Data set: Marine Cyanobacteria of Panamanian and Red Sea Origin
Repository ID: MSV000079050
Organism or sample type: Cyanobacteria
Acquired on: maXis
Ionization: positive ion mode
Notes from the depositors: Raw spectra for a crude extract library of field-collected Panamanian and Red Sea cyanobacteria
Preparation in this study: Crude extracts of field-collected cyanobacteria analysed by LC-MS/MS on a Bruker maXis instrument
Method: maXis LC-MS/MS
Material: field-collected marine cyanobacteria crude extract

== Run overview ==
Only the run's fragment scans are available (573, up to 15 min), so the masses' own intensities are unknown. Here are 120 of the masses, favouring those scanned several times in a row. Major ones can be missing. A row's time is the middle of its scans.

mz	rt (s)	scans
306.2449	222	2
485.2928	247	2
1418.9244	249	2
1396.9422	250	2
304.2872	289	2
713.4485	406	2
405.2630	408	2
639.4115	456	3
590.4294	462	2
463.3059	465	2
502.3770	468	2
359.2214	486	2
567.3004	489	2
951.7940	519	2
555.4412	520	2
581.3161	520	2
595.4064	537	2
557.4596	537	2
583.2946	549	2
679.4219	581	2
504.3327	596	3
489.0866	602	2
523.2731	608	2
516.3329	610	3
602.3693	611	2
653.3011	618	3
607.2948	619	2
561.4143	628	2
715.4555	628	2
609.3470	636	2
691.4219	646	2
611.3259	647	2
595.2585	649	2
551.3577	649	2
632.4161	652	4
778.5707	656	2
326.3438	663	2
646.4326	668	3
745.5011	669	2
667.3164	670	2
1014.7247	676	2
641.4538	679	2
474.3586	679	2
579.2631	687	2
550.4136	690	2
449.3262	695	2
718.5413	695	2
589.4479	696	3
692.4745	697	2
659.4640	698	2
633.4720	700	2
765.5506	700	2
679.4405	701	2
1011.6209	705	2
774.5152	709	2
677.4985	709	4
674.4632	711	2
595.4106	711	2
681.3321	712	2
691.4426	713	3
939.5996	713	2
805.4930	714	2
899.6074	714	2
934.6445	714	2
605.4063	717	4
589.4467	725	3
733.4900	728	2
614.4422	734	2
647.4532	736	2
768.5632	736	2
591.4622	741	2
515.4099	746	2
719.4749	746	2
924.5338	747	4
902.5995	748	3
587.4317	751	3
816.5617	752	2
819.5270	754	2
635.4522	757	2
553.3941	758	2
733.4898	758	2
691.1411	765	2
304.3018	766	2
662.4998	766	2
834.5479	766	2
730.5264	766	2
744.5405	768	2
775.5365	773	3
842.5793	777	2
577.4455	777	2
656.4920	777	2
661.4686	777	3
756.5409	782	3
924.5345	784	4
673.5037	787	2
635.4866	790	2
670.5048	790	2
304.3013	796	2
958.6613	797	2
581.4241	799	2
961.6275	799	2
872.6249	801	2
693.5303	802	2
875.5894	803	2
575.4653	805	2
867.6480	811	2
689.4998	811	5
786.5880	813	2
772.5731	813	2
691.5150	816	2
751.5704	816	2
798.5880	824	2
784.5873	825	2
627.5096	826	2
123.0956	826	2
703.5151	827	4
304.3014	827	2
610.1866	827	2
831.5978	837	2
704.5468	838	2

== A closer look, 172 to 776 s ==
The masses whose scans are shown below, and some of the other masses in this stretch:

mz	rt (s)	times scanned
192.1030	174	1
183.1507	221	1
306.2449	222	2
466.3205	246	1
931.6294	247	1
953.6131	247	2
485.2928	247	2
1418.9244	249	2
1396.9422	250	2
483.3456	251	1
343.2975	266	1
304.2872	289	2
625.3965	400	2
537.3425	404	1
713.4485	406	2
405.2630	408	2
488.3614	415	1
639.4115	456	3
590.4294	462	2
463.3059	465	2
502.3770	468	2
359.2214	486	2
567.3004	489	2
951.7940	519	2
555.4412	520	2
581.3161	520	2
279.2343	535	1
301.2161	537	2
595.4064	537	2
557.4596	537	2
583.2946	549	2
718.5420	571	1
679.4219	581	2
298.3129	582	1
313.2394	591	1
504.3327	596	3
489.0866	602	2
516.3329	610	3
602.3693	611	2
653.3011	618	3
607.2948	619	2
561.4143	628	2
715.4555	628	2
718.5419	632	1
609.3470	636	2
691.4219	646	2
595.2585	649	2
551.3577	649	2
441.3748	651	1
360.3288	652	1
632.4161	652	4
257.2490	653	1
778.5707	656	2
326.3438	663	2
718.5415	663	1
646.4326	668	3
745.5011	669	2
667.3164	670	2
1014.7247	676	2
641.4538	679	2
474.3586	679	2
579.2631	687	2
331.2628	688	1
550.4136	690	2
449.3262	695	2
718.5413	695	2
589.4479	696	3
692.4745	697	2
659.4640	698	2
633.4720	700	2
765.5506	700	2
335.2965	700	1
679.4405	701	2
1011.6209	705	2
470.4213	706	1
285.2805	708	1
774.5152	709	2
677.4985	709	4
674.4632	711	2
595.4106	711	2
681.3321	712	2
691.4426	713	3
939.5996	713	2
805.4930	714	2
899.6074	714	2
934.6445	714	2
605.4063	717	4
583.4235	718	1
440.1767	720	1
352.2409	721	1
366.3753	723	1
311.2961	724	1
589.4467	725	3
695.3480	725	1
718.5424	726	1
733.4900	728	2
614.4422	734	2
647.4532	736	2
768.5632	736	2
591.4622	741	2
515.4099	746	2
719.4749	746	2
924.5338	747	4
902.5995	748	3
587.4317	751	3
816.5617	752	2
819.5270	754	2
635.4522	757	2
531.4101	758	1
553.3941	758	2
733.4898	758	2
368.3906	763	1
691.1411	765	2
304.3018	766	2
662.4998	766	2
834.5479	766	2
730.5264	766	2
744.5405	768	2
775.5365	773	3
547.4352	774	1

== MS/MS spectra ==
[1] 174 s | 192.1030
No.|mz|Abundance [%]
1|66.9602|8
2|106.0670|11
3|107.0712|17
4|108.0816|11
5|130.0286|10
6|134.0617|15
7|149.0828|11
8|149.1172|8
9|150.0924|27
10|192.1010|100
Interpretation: Tentative composition C11H14NO2+. This scan alone may not settle the call. Confidence 0.84.
Annotated peaks: 192.1010 C11H14NO2+ (precursor); 150.0924 C9H12NO+; 134.0617 C8H8NO+; 108.0816 C7H10N+; 106.0670 C7H8N+

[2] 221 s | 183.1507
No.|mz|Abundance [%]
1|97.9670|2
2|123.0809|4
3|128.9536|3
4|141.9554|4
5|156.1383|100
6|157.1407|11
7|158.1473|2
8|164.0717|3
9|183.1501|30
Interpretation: Ion C10H19N2O+, likely [M+H]+ of C10H18N2O; structure open. Confidence 0.96.
Annotated peaks: 183.1501 C10H19N2O+ (precursor); 156.1383 C9H18NO+; 123.0809 C8H11O+
Chance of each structure for C10H18N2O [M+H]+: 2-methyl-2-(oxolan-2-ylmethylamino)butanenitrile, CCC(C)(C#N)NCC1CCCO1, p=0.04; 2-(oxolan-2-ylmethylamino)pentanenitrile, CCCC(C#N)NCC1CCCO1, p=0.03; CN(CC1CCCO1)C(C)(C)C#N, p=0.03; none of these, p=0.90

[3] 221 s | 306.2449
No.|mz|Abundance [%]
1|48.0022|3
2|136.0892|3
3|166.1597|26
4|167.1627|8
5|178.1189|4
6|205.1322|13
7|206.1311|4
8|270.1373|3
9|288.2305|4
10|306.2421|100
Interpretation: Tentative composition C19H32NO2+.

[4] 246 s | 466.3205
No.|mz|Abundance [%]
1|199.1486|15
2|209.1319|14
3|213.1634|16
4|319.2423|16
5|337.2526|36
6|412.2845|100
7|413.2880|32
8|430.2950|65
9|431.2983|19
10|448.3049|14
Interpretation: [M+H]+ of C26H43NO6: glycocholic acid, CC(CCC(=O)NCC(=O)O)C1CCC2C3C(O)CC4CC(O)CCC4(C)C3CC(O)C12C. Confidence 0.91.
Annotated peaks: 448.3049 C26H42NO5+; 430.2950 C26H40NO4+; 412.2845 C26H38NO3+; 337.2526 C24H33O+; 319.2423 C24H31+; 213.1634 C16H21+; 209.1319 C16H17+; 199.1486 C15H19+
Chance of each structure for C26H43NO6 [M+H]+: glycocholic acid, CC(CCC(=O)NCC(=O)O)C1CCC2C3C(O)CC4CC(O)CCC4(C)C3CC(O)C12C, p=0.91; none of these, p=0.09

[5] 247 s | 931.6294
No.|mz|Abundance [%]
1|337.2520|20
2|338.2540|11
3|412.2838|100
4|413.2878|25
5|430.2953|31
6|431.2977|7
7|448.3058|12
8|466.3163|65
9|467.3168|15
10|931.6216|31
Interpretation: Appears at about the same time as scan 4, and together they fit one molecule, C26H43NO6, as [M+H]+ there and [2M+H]+ here. So this ion is probably C52H87N2O12+.
Annotated peaks: 931.6216 C52H87N2O12+ (precursor); 466.3163 C26H44NO6+; 448.3058 C26H42NO5+; 430.2953 C26H40NO4+; 412.2838 C26H38NO3+; 338.2540 C16H36NO6+

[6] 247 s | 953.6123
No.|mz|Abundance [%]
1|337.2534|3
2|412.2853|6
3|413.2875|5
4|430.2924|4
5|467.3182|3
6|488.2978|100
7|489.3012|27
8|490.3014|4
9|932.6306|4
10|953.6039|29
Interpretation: Elutes with scan 4, and together they fit one molecule, C26H43NO6, as [M+H]+ there and [2M+Na]+ here. That would make the ion C52H86N2NaO12+.

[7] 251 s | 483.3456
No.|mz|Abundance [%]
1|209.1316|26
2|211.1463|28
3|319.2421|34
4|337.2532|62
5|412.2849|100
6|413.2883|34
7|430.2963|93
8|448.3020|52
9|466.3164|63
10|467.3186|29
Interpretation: [M+NH4]+ of C26H43NO6: glycocholic acid, CC(CCC(=O)NCC(=O)O)C1CCC2C3C(O)CC4CC(O)CCC4(C)C3CC(O)C12C, or an isomer much like it. Confidence 0.94. Class: Steroids and steroid derivatives.
Annotated peaks: 466.3164 C26H44NO6+; 448.3020 C26H42NO5+; 430.2963 C26H40NO4+; 412.2849 C26H38NO3+; 337.2532 C24H33O+; 319.2421 C24H31+; 209.1316 C16H17+
Chance of each structure for C26H43NO6 [M+NH4]+: glycocholic acid, CC(CCC(=O)NCC(=O)O)C1CCC2C3C(O)CC4CC(O)CCC4(C)C3CC(O)C12C, p=0.45; CC(CCC(=O)NCC(=O)O)C1CCC2C3(O)CCC4CC(O)CCC4(C)C3CC(O)C12C, p=0.07; CC(CCC(=O)NCC(=O)O)C1CCC2C3CC(O)C4CC(O)CCC4(C)C3CC(O)C12C, p=0.04; none of these, p=0.44

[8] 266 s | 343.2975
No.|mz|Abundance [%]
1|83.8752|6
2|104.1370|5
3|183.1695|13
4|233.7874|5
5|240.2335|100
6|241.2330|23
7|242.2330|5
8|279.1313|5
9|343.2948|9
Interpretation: The ion is C19H39N2O3+. Confidence 1.00. Class: Carboxylic acids and derivatives.
Annotated peaks: 343.2948 C19H39N2O3+ (precursor); 240.2335 C15H30NO+

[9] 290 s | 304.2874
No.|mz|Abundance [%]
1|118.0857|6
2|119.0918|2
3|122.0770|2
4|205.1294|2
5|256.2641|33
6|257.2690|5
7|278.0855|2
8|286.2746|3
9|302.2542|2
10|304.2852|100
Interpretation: Tentatively N,N-bis(2-hydroxyethyl)tridecan-1-amine oxide, CCCCCCCCCCCCC[N+]([O-])(CCO)CCO or a related isomer (C17H37NO3, [M+H]+). Confidence 0.68.
Annotated peaks: 304.2852 C17H38NO3+ (precursor); 286.2746 C17H36NO2+; 256.2641 C16H34NO+; 118.0857 C5H12NO2+

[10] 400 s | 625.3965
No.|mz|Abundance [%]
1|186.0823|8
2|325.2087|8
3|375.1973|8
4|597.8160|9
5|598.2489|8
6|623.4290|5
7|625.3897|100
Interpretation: Tentative composition C32H58NaO10+. This ion alone may not settle the call.

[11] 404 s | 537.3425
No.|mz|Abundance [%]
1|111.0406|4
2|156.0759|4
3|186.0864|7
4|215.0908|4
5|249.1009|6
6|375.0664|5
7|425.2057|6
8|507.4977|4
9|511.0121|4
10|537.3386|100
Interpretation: Tentative composition C28H50NaO8+. This scan alone may not settle the call.

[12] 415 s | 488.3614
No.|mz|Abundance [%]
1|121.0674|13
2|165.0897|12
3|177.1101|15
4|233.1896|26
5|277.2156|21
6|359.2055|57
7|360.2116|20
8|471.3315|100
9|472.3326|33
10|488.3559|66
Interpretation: Likely CC(C)(C)CC(C)(C)c1ccc(OCCOCCOCCOCCOCCOCCO)cc1 (C26H46O7, [M+NH4]+). Confidence 0.74. Class: Benzene and substituted derivatives.
Annotated peaks: 488.3559 C26H50NO7+ (precursor); 471.3315 C26H47O7+; 359.2055 C18H31O7+ (piece *c1ccc(OCCOCCOCCOCCOCCOCCO)cc1); 233.1896 C16H25O+ (piece *CCOc1ccc(C(C)(C)CC(C)(C)C)cc1); 165.0897 C10H13O2+
Chance of each structure for C26H46O7 [M+NH4]+: CC(C)(C)CC(C)(C)c1ccc(OCCOCCOCCOCCOCCOCCO)cc1, p=0.74; none of these, p=0.26

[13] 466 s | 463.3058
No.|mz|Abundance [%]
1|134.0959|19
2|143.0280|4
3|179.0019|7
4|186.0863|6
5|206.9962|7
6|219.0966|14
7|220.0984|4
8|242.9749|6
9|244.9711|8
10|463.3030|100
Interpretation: Tentative composition C27H43O6+. This scan alone may not settle the call.

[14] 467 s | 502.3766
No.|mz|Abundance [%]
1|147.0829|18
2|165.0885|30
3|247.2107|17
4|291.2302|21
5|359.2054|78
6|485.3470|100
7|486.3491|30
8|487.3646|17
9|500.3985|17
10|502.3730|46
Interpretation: Ion C27H52NO7+, likely [M+NH4]+ of C27H48O7; structure open. This scan alone may not settle the call. Confidence 0.79.
Annotated peaks: 502.3730 C27H52NO7+ (precursor); 485.3470 C27H49O7+; 359.2054 C18H31O7+
Chance of each structure for C27H48O7 [M+NH4]+: CCCCCCC(C)(C)c1ccc(OCCOCCOCCOCCOCCOCCO)cc1, p=0.36; none of these, p=0.64

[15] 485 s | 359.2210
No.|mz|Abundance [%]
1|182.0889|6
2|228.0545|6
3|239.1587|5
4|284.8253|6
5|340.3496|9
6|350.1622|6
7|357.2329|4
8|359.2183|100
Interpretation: Tentative composition C20H32NaO4+. This ion alone may not settle the call.

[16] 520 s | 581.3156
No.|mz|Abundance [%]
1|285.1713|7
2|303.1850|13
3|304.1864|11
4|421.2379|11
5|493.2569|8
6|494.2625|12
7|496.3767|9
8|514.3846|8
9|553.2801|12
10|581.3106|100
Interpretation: Ion C35H41N4O4+, likely [M+H]+ of C35H40N4O4; structure open. This scan alone may not settle the call. Confidence 0.75.
Annotated peaks: 581.3106 C35H41N4O4+ (precursor); 553.2801 C33H37N4O4+; 493.2569 C31H33N4O2+; 285.1713 C16H21N4O+

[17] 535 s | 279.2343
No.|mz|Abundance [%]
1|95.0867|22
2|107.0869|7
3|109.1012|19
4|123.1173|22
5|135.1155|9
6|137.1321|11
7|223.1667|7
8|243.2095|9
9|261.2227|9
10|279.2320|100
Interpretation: The ion is C18H31O2+. Confidence 1.00.
Annotated peaks: 279.2320 C18H31O2+ (precursor); 261.2227 C18H29O+; 243.2095 C18H27+; 223.1667 C14H23O2+; 137.1321 C10H17+; 135.1155 C10H15+; 123.1173 C9H15+; 109.1012 C8H13+; 107.0869 C8H11+; 95.0867 C7H11+

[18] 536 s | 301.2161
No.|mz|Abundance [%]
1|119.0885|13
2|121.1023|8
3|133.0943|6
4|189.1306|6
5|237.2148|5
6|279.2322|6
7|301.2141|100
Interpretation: Tentative composition C18H30NaO2+. This ion alone may not settle the call.

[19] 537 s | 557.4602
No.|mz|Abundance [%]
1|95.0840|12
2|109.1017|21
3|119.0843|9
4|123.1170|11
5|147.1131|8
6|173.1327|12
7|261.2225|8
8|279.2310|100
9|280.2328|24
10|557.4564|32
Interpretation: The ion is C36H61O4+. Confidence 1.00.
Annotated peaks: 557.4564 C36H61O4+ (precursor); 279.2310 C18H31O2+; 261.2225 C18H29O+; 173.1327 C13H17+; 123.1170 C9H15+; 119.0843 C9H11+; 109.1017 C8H13+; 95.0840 C7H11+

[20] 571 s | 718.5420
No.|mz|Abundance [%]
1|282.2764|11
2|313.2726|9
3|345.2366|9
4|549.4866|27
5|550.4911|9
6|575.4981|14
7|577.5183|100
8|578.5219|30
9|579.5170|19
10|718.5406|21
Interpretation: Ion C39H77NO8P+, likely [M+H]+ of C39H76NO8P; structure open. Confidence 0.90.
Annotated peaks: 718.5406 C39H77NO8P+ (precursor); 579.5170 C33H72O5P+; 577.5183 C37H69O4+; 549.4866 C35H65O4+; 313.2726 C19H37O3+; 282.2764 C18H36NO+

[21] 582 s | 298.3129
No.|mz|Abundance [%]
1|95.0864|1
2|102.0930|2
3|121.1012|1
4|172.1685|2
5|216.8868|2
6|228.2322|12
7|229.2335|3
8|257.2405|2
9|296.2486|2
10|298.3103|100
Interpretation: Ion C19H40NO+, likely [M+H]+ of C19H39NO; structure open. Confidence 0.94. Class: Fatty Acyls.
Annotated peaks: 298.3103 C19H40NO+ (precursor); 228.2322 C14H30NO+; 172.1685 C10H22NO+; 121.1012 C9H13+; 102.0930 C5H12NO+; 95.0864 C7H11+
Chance of each structure for C19H39NO [M+H]+: amylamine-C14:0, CCCCCCCCCCCCCC(=O)NCCCCC, p=0.18; CCCCCCCCCCCCCC(=O)NCC(C)CC (in silico), p=0.10; 3-methylbutan-1-amine tetradecanoyl chloride, CCCCCCCCCCCCCC(=O)NCCC(C)C, p=0.04; none of these, p=0.68

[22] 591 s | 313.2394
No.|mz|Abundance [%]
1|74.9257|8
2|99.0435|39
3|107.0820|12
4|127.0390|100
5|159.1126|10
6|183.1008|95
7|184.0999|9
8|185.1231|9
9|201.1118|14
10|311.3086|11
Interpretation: Ion C18H33O4+, likely [M+H]+ of C18H32O4; structure open. Confidence 0.93.
Annotated peaks: 201.1118 C10H17O4+; 183.1008 C10H15O3+; 127.0390 C6H7O3+; 99.0435 C5H7O2+

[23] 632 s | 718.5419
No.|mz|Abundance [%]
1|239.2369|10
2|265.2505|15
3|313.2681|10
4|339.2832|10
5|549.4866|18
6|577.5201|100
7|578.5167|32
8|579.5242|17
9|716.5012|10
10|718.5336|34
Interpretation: Ion C39H77NO8P+, likely [M+H]+ of C39H76NO8P; structure open. Confidence 0.92.
Annotated peaks: 718.5336 C39H77NO8P+ (precursor); 578.5167 C36H68NO4+; 577.5201 C37H69O4+; 549.4866 C35H65O4+; 265.2505 C18H33O+; 239.2369 C16H31O+

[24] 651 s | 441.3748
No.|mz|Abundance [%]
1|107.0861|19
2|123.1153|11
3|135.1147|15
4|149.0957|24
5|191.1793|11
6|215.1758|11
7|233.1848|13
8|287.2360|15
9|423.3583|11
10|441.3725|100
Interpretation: The ion is C30H49O2+. Confidence 0.95.
Annotated peaks: 441.3725 C30H49O2+ (precursor); 423.3583 C30H47O+; 287.2360 C20H31O+; 191.1793 C14H23+; 149.0957 C10H13O+; 123.1153 C9H15+; 107.0861 C8H11+
Chance of each structure for C30H48O2 [M+H]+: 11-oxo-alpha-amyrin, CC1CCC2(C)CCC3(C)C(=CC(=O)C4C5(C)CCC(O)C(C)(C)C5CCC43C)C2C1C, p=0.15; 11-oxo-beta-amyrin, CC1(C)CCC2(C)CCC3(C)C(=CC(=O)C4C5(C)CCC(O)C(C)(C)C5CCC43C)C2C1, p=0.03; none of these, p=0.82

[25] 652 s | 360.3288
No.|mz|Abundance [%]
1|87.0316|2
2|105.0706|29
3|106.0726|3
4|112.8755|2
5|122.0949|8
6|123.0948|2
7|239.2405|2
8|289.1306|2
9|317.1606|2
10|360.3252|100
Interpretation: [M+H]+ of C24H41NO; probably C16 0 N-Acyl 2-phenylethylamine, CCCCCCCCCCCCCCCC(=O)NCCc1ccccc1 or a near isomer. Confidence 0.78. Class: Fatty Acyls.
Annotated peaks: 360.3252 C24H42NO+ (precursor); 122.0949 C8H12N+; 105.0706 C8H9+

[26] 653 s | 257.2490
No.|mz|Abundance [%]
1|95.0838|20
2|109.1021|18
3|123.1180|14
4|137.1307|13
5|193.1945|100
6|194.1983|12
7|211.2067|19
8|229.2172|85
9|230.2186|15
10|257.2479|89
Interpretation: Ion C16H33O2+, likely [M+H]+ of C16H32O2; structure open. Confidence 0.97.
Annotated peaks: 257.2479 C16H33O2+ (precursor); 229.2172 C14H29O2+; 211.2067 C14H27O+; 193.1945 C14H25+; 137.1307 C10H17+; 123.1180 C9H15+; 109.1021 C8H13+; 95.0838 C7H11+

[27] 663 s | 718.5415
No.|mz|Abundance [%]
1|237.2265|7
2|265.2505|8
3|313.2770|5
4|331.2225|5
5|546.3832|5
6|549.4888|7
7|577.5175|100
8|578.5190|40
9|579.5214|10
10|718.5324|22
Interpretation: The ion is C39H77NO8P+. Confidence 1.00.
Annotated peaks: 718.5324 C39H77NO8P+ (precursor); 577.5175 C37H69O4+; 549.4888 C35H65O4+; 265.2505 C18H33O+

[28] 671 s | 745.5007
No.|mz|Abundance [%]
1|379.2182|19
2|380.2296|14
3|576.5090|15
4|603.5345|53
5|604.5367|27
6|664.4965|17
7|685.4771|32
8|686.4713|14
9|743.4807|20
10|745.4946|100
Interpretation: Tentative composition C38H75NaO10P+. The call may need more than this one scan. Confidence 0.62.
Annotated peaks: 745.4946 C38H75NaO10P+ (precursor); 685.4771 C36H71NaO8P+; 603.5345 C37H72NaO4+

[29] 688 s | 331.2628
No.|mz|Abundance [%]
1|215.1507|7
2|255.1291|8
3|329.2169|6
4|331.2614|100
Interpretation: The ion is C20H36NaO2+. This ion alone may not settle the call.

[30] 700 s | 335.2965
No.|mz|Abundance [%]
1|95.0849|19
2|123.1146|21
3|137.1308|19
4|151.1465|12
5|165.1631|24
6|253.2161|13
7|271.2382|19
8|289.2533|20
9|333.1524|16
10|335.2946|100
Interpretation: A weak lead: FA 20:3 ethyl ester, C22H38O2, [M+H]+.

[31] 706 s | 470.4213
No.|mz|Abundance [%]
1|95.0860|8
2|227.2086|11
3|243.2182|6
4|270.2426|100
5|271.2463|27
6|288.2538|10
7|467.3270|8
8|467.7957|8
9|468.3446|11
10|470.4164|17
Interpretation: Tentatively 2-[dodecanoyl(2-hydroxyethyl)amino]ethyl dodecanoate, CCCCCCCCCCCC(=O)OCCN(CCO)C(=O)CCCCCCCCCCC or a related isomer (C28H55NO4, [M+H]+). Confidence 0.60.
Annotated peaks: 470.4164 C28H56NO4+ (precursor); 288.2538 C16H34NO3+; 270.2426 C16H32NO2+; 95.0860 C7H11+

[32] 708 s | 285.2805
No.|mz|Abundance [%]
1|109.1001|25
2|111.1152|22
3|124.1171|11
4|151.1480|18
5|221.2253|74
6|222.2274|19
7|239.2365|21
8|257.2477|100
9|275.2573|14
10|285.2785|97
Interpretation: Tentative composition C18H37O2+. Confidence 0.84.
Annotated peaks: 285.2785 C18H37O2+ (precursor); 257.2477 C16H33O2+; 239.2365 C16H31O+; 221.2253 C16H29+; 151.1480 C11H19+; 111.1152 C8H15+; 109.1001 C8H13+
Chance of each structure for C18H36O2 [M+H]+: ethyl hexadecanoate, CCCCCCCCCCCCCCCC(=O)OCC, p=0.10; none of these, p=0.90

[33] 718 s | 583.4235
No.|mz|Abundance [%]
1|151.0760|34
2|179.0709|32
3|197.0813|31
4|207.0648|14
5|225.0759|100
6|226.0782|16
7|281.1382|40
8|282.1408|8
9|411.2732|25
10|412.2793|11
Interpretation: Ion C33H59O8+, likely [M+H]+ of C33H58O8; structure open. This ion alone may not settle the call. Confidence 0.73.
Annotated peaks: 411.2732 C23H39O6+; 281.1382 C15H21O5+; 225.0759 C11H13O5+; 207.0648 C11H11O4+; 197.0813 C10H13O4+; 179.0709 C10H11O3+; 151.0760 C9H11O2+

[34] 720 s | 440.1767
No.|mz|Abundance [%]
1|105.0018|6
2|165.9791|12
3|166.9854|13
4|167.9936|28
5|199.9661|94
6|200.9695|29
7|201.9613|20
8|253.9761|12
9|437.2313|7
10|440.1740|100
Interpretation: Ion C22H34NO2S3+, likely [M+H]+ of C22H33NO2S3; structure open.

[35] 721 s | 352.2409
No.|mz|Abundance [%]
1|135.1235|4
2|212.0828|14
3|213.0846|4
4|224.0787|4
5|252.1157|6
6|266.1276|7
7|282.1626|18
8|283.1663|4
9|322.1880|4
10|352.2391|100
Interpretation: Tentatively CCC(C)(C)c1cc(-n2nc3ccccc3n2)c(O)c(C(C)(C)CC)c1 (C22H29N3O, [M+H]+). This scan alone may not settle the call. Confidence 0.69.
Annotated peaks: 352.2391 C22H30N3O+ (precursor); 322.1880 C20H24N3O+; 282.1626 C17H20N3O+; 266.1276 C16H16N3O+; 252.1157 C15H14N3O+; 212.0828 C12H10N3O+
Chance of each structure for C22H29N3O [M+H]+: CCC(C)(C)c1cc(-n2nc3ccccc3n2)c(O)c(C(C)(C)CC)c1, p=0.69; none of these, p=0.31

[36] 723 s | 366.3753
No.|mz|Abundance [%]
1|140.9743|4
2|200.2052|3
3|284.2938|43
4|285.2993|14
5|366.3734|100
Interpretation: Ion C24H48NO+, likely [M+H]+ of C24H47NO; structure open. Confidence 0.95.
Annotated peaks: 366.3734 C24H48NO+ (precursor); 284.2938 C18H38NO+
Chance of each structure for C24H47NO [M+H]+: N-cyclohexyloctadecanamide, CCCCCCCCCCCCCCCCCC(=O)NC1CCCCC1, p=0.11; none of these, p=0.89

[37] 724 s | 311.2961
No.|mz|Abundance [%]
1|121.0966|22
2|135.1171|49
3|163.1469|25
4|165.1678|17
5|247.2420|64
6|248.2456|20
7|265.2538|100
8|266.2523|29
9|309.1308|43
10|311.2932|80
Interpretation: Ion C20H39O2+, likely [M+H]+ of C20H38O2; structure open. Confidence 0.93.
Annotated peaks: 311.2932 C20H39O2+ (precursor); 265.2538 C18H33O+; 247.2420 C18H31+; 163.1469 C12H19+; 135.1171 C10H15+

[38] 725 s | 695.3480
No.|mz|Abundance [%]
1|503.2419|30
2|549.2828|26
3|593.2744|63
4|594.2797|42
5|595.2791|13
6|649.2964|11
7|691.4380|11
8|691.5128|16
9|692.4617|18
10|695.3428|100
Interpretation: Tentative composition C40H47N4O7+. This scan alone may not settle the call. Confidence 0.64.
Annotated peaks: 695.3428 C40H47N4O7+ (precursor); 593.2744 C35H37N4O5+

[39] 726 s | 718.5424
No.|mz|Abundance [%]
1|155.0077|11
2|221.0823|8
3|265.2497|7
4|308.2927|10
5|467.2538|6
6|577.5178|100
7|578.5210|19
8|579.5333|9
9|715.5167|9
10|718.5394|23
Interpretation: The ion is C39H77NO8P+. Confidence 0.98.
Annotated peaks: 718.5394 C39H77NO8P+ (precursor); 577.5178 C37H69O4+; 308.2927 C20H38NO+; 265.2497 C18H33O+; 221.0823 C12H13O4+

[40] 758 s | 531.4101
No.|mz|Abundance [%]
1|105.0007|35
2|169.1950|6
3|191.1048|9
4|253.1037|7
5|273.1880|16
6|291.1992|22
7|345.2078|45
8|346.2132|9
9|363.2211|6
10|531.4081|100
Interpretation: Ion C30H59O5S+, likely [M+H]+ of C30H58O5S; structure open. Confidence 0.94. Class: Carboxylic acids and derivatives.
Annotated peaks: 531.4081 C30H59O5S+ (precursor); 363.2211 C18H35O5S+; 345.2078 C18H33O4S+; 291.1992 C15H31O3S+; 191.1048 C12H15O2+; 169.1950 C12H25+; 105.0007 C3H5O2S+
Chance of each structure for C30H58O5S [M+H]+: Didodecyl 3,3'-sulphinylbispropionate, CCCCCCCCCCCCOC(=O)CC[S+]([O-])CCC(=O)OCCCCCCCCCCCC, p=0.21; CCCCCCCCCCCCOC(=O)CCSCCC(=O)OCCCCCCC(O)CCCCC, p=0.12; none of these, p=0.67

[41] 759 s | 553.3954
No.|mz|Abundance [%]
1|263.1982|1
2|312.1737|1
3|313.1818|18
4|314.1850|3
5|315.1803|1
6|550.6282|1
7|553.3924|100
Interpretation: Elutes with scan 40, and the two masses fit one molecule, C30H58O5S, as [M+H]+ there and [M+Na]+ here. Tentatively CCCCCCCCCCCCOC(=O)CCSCCC(=O)OCCCCCCC(O)CCCCC or a related isomer (C30H58O5S, [M+Na]+). Confidence 0.66. Class: Carboxylic acids and derivatives. This ion alone may not settle the call.

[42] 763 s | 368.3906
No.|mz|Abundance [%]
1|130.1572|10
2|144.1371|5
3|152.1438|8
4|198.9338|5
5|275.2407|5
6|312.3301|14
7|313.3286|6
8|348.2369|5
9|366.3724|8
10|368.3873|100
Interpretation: Tentative composition C24H50NO+. This scan alone may not settle the call.

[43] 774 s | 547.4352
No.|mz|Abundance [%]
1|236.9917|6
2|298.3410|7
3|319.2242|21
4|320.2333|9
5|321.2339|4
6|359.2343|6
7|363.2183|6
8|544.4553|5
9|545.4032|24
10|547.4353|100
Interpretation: The ion is C34H59O5+. This scan alone may not settle the call.

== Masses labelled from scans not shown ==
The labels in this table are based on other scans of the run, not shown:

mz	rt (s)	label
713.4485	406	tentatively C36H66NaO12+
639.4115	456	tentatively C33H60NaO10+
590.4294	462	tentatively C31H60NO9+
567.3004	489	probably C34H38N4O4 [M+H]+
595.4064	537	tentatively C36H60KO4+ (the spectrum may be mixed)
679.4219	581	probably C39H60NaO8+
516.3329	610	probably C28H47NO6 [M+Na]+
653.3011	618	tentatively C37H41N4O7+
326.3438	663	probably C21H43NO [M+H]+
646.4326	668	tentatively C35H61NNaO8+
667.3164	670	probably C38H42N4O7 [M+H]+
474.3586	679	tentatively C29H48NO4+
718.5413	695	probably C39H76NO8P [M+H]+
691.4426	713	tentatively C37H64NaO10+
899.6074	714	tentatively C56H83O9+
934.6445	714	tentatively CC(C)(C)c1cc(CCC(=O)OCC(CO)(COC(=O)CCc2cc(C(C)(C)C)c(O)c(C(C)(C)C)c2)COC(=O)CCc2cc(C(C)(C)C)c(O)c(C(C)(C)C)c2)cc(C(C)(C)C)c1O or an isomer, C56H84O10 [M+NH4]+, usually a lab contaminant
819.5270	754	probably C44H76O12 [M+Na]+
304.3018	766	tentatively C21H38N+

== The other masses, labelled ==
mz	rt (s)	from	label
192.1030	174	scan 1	tentatively C11H14NO2+
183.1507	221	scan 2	probably C10H18N2O [M+H]+
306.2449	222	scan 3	tentatively C19H32NO2+
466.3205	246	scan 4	glycocholic acid, C26H43NO6 [M+H]+
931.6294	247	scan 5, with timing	probably [2M+H]+ of the molecule that gives 466.3205 (glycocholic acid)
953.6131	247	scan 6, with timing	probably [2M+Na]+ of the molecule that gives 466.3205 (glycocholic acid)
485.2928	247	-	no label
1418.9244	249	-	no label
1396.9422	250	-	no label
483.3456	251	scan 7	glycocholic acid or an isomer, C26H43NO6 [M+NH4]+
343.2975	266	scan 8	C19H39N2O3+
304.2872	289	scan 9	tentatively N,N-bis(2-hydroxyethyl)tridecan-1-amine oxide or an isomer, C17H37NO3 [M+H]+, usually a lab contaminant
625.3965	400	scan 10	tentatively C32H58NaO10+
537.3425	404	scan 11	tentatively C28H50NaO8+
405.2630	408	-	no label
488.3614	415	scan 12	likely CC(C)(C)CC(C)(C)c1ccc(OCCOCCOCCOCCOCCOCCO)cc1, C26H46O7 [M+NH4]+, usually a lab contaminant
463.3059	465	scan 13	tentatively C27H43O6+
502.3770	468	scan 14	probably C27H48O7 [M+NH4]+
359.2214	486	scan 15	tentatively C20H32NaO4+
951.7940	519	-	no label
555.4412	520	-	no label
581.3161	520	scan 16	probably C35H40N4O4 [M+H]+
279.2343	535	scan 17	C18H31O2+
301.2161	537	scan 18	tentatively C18H30NaO2+
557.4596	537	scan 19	C36H61O4+
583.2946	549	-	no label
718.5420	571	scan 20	probably C39H76NO8P [M+H]+
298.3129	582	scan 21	probably C19H39NO [M+H]+
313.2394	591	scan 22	probably C18H32O4 [M+H]+
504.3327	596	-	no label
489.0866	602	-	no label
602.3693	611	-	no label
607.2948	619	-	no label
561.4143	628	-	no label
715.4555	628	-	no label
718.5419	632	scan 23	probably C39H76NO8P [M+H]+
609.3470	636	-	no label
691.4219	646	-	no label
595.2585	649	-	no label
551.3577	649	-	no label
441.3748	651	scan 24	C30H49O2+
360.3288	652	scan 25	likely C16 0 N-Acyl 2-phenylethylamine or an isomer, C24H41NO [M+H]+
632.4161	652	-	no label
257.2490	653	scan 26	probably C16H32O2 [M+H]+
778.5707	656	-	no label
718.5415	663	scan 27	C39H77NO8P+
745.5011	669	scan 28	tentatively C38H75NaO10P+
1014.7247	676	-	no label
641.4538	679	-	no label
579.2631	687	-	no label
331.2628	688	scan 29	probably C20H36NaO2+
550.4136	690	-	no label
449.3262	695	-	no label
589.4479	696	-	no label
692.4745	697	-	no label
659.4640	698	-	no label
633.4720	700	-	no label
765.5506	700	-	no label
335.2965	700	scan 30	tentatively FA 20:3 ethyl ester, C22H38O2 [M+H]+
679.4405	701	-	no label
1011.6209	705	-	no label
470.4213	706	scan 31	tentatively 2-[dodecanoyl(2-hydroxyethyl)amino]ethyl dodecanoate or an isomer, C28H55NO4 [M+H]+, usually a lab contaminant
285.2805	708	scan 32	tentatively C18H37O2+
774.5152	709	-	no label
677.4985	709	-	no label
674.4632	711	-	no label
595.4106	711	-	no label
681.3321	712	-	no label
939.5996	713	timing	probably [M+Na]+ of the molecule that gives 934.6445 (C56H84O10), usually a lab contaminant
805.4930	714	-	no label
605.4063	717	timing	probably [M+Na]+ of the molecule that gives 583.4235 (C33H58O8)
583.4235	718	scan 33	probably C33H58O8 [M+H]+
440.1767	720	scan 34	probably C22H33NO2S3 [M+H]+
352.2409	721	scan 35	tentatively CCC(C)(C)c1cc(-n2nc3ccccc3n2)c(O)c(C(C)(C)CC)c1, C22H29N3O [M+H]+, usually a lab contaminant
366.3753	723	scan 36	probably C24H47NO [M+H]+
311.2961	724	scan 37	probably C20H38O2 [M+H]+
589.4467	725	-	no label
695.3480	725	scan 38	tentatively C40H47N4O7+
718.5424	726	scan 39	C39H77NO8P+
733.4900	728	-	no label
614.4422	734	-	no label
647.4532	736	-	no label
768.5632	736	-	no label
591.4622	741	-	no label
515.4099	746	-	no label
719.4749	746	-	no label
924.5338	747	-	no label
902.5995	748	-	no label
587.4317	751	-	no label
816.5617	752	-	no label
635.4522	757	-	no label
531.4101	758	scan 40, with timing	probably [M+H]+ of the molecule that gives 553.3941 (tentatively CCCCCCCCCCCCOC(=O)CCSCCC(=O)OCCCCCCC(O)CCCCC or an isomer), usually a lab contaminant
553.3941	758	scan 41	tentatively CCCCCCCCCCCCOC(=O)CCSCCC(=O)OCCCCCCC(O)CCCCC or an isomer, C30H58O5S [M+Na]+, usually a lab contaminant
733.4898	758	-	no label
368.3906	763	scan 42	tentatively C24H50NO+
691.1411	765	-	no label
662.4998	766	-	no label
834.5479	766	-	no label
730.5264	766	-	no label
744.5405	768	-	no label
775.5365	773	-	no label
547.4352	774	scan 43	probably C34H59O5+

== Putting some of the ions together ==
- At 246 s, 3 masses probably come from one molecule, glycocholic acid (C26H43NO6): 466.3205 [M+H]+, 931.6294 [2M+H]+ and 953.6131 [2M+Na]+.
- At 714 s, 2 masses probably come from one molecule, tentatively CC(C)(C)c1cc(CCC(=O)OCC(CO)(COC(=O)CCc2cc(C(C)(C)C)c(O)c(C(C)(C)C)c2)COC(=O)CCc2cc(C(C)(C)C)c(O)c(C(C)(C)C)c2)cc(C(C)(C)C)c1O or an isomer (C56H84O10), usually a lab contaminant: 934.6445 [M+NH4]+ and 939.5996 [M+Na]+.
- At 718 s, 2 masses probably come from one molecule, C33H58O8: 583.4235 [M+H]+ and 605.4063 [M+Na]+.
- At 758 s, 2 masses probably come from one molecule, tentatively CCCCCCCCCCCCOC(=O)CCSCCC(=O)OCCCCCCC(O)CCCCC or an isomer (C30H58O5S), usually a lab contaminant: 553.3941 [M+Na]+ and 531.4101 [M+H]+.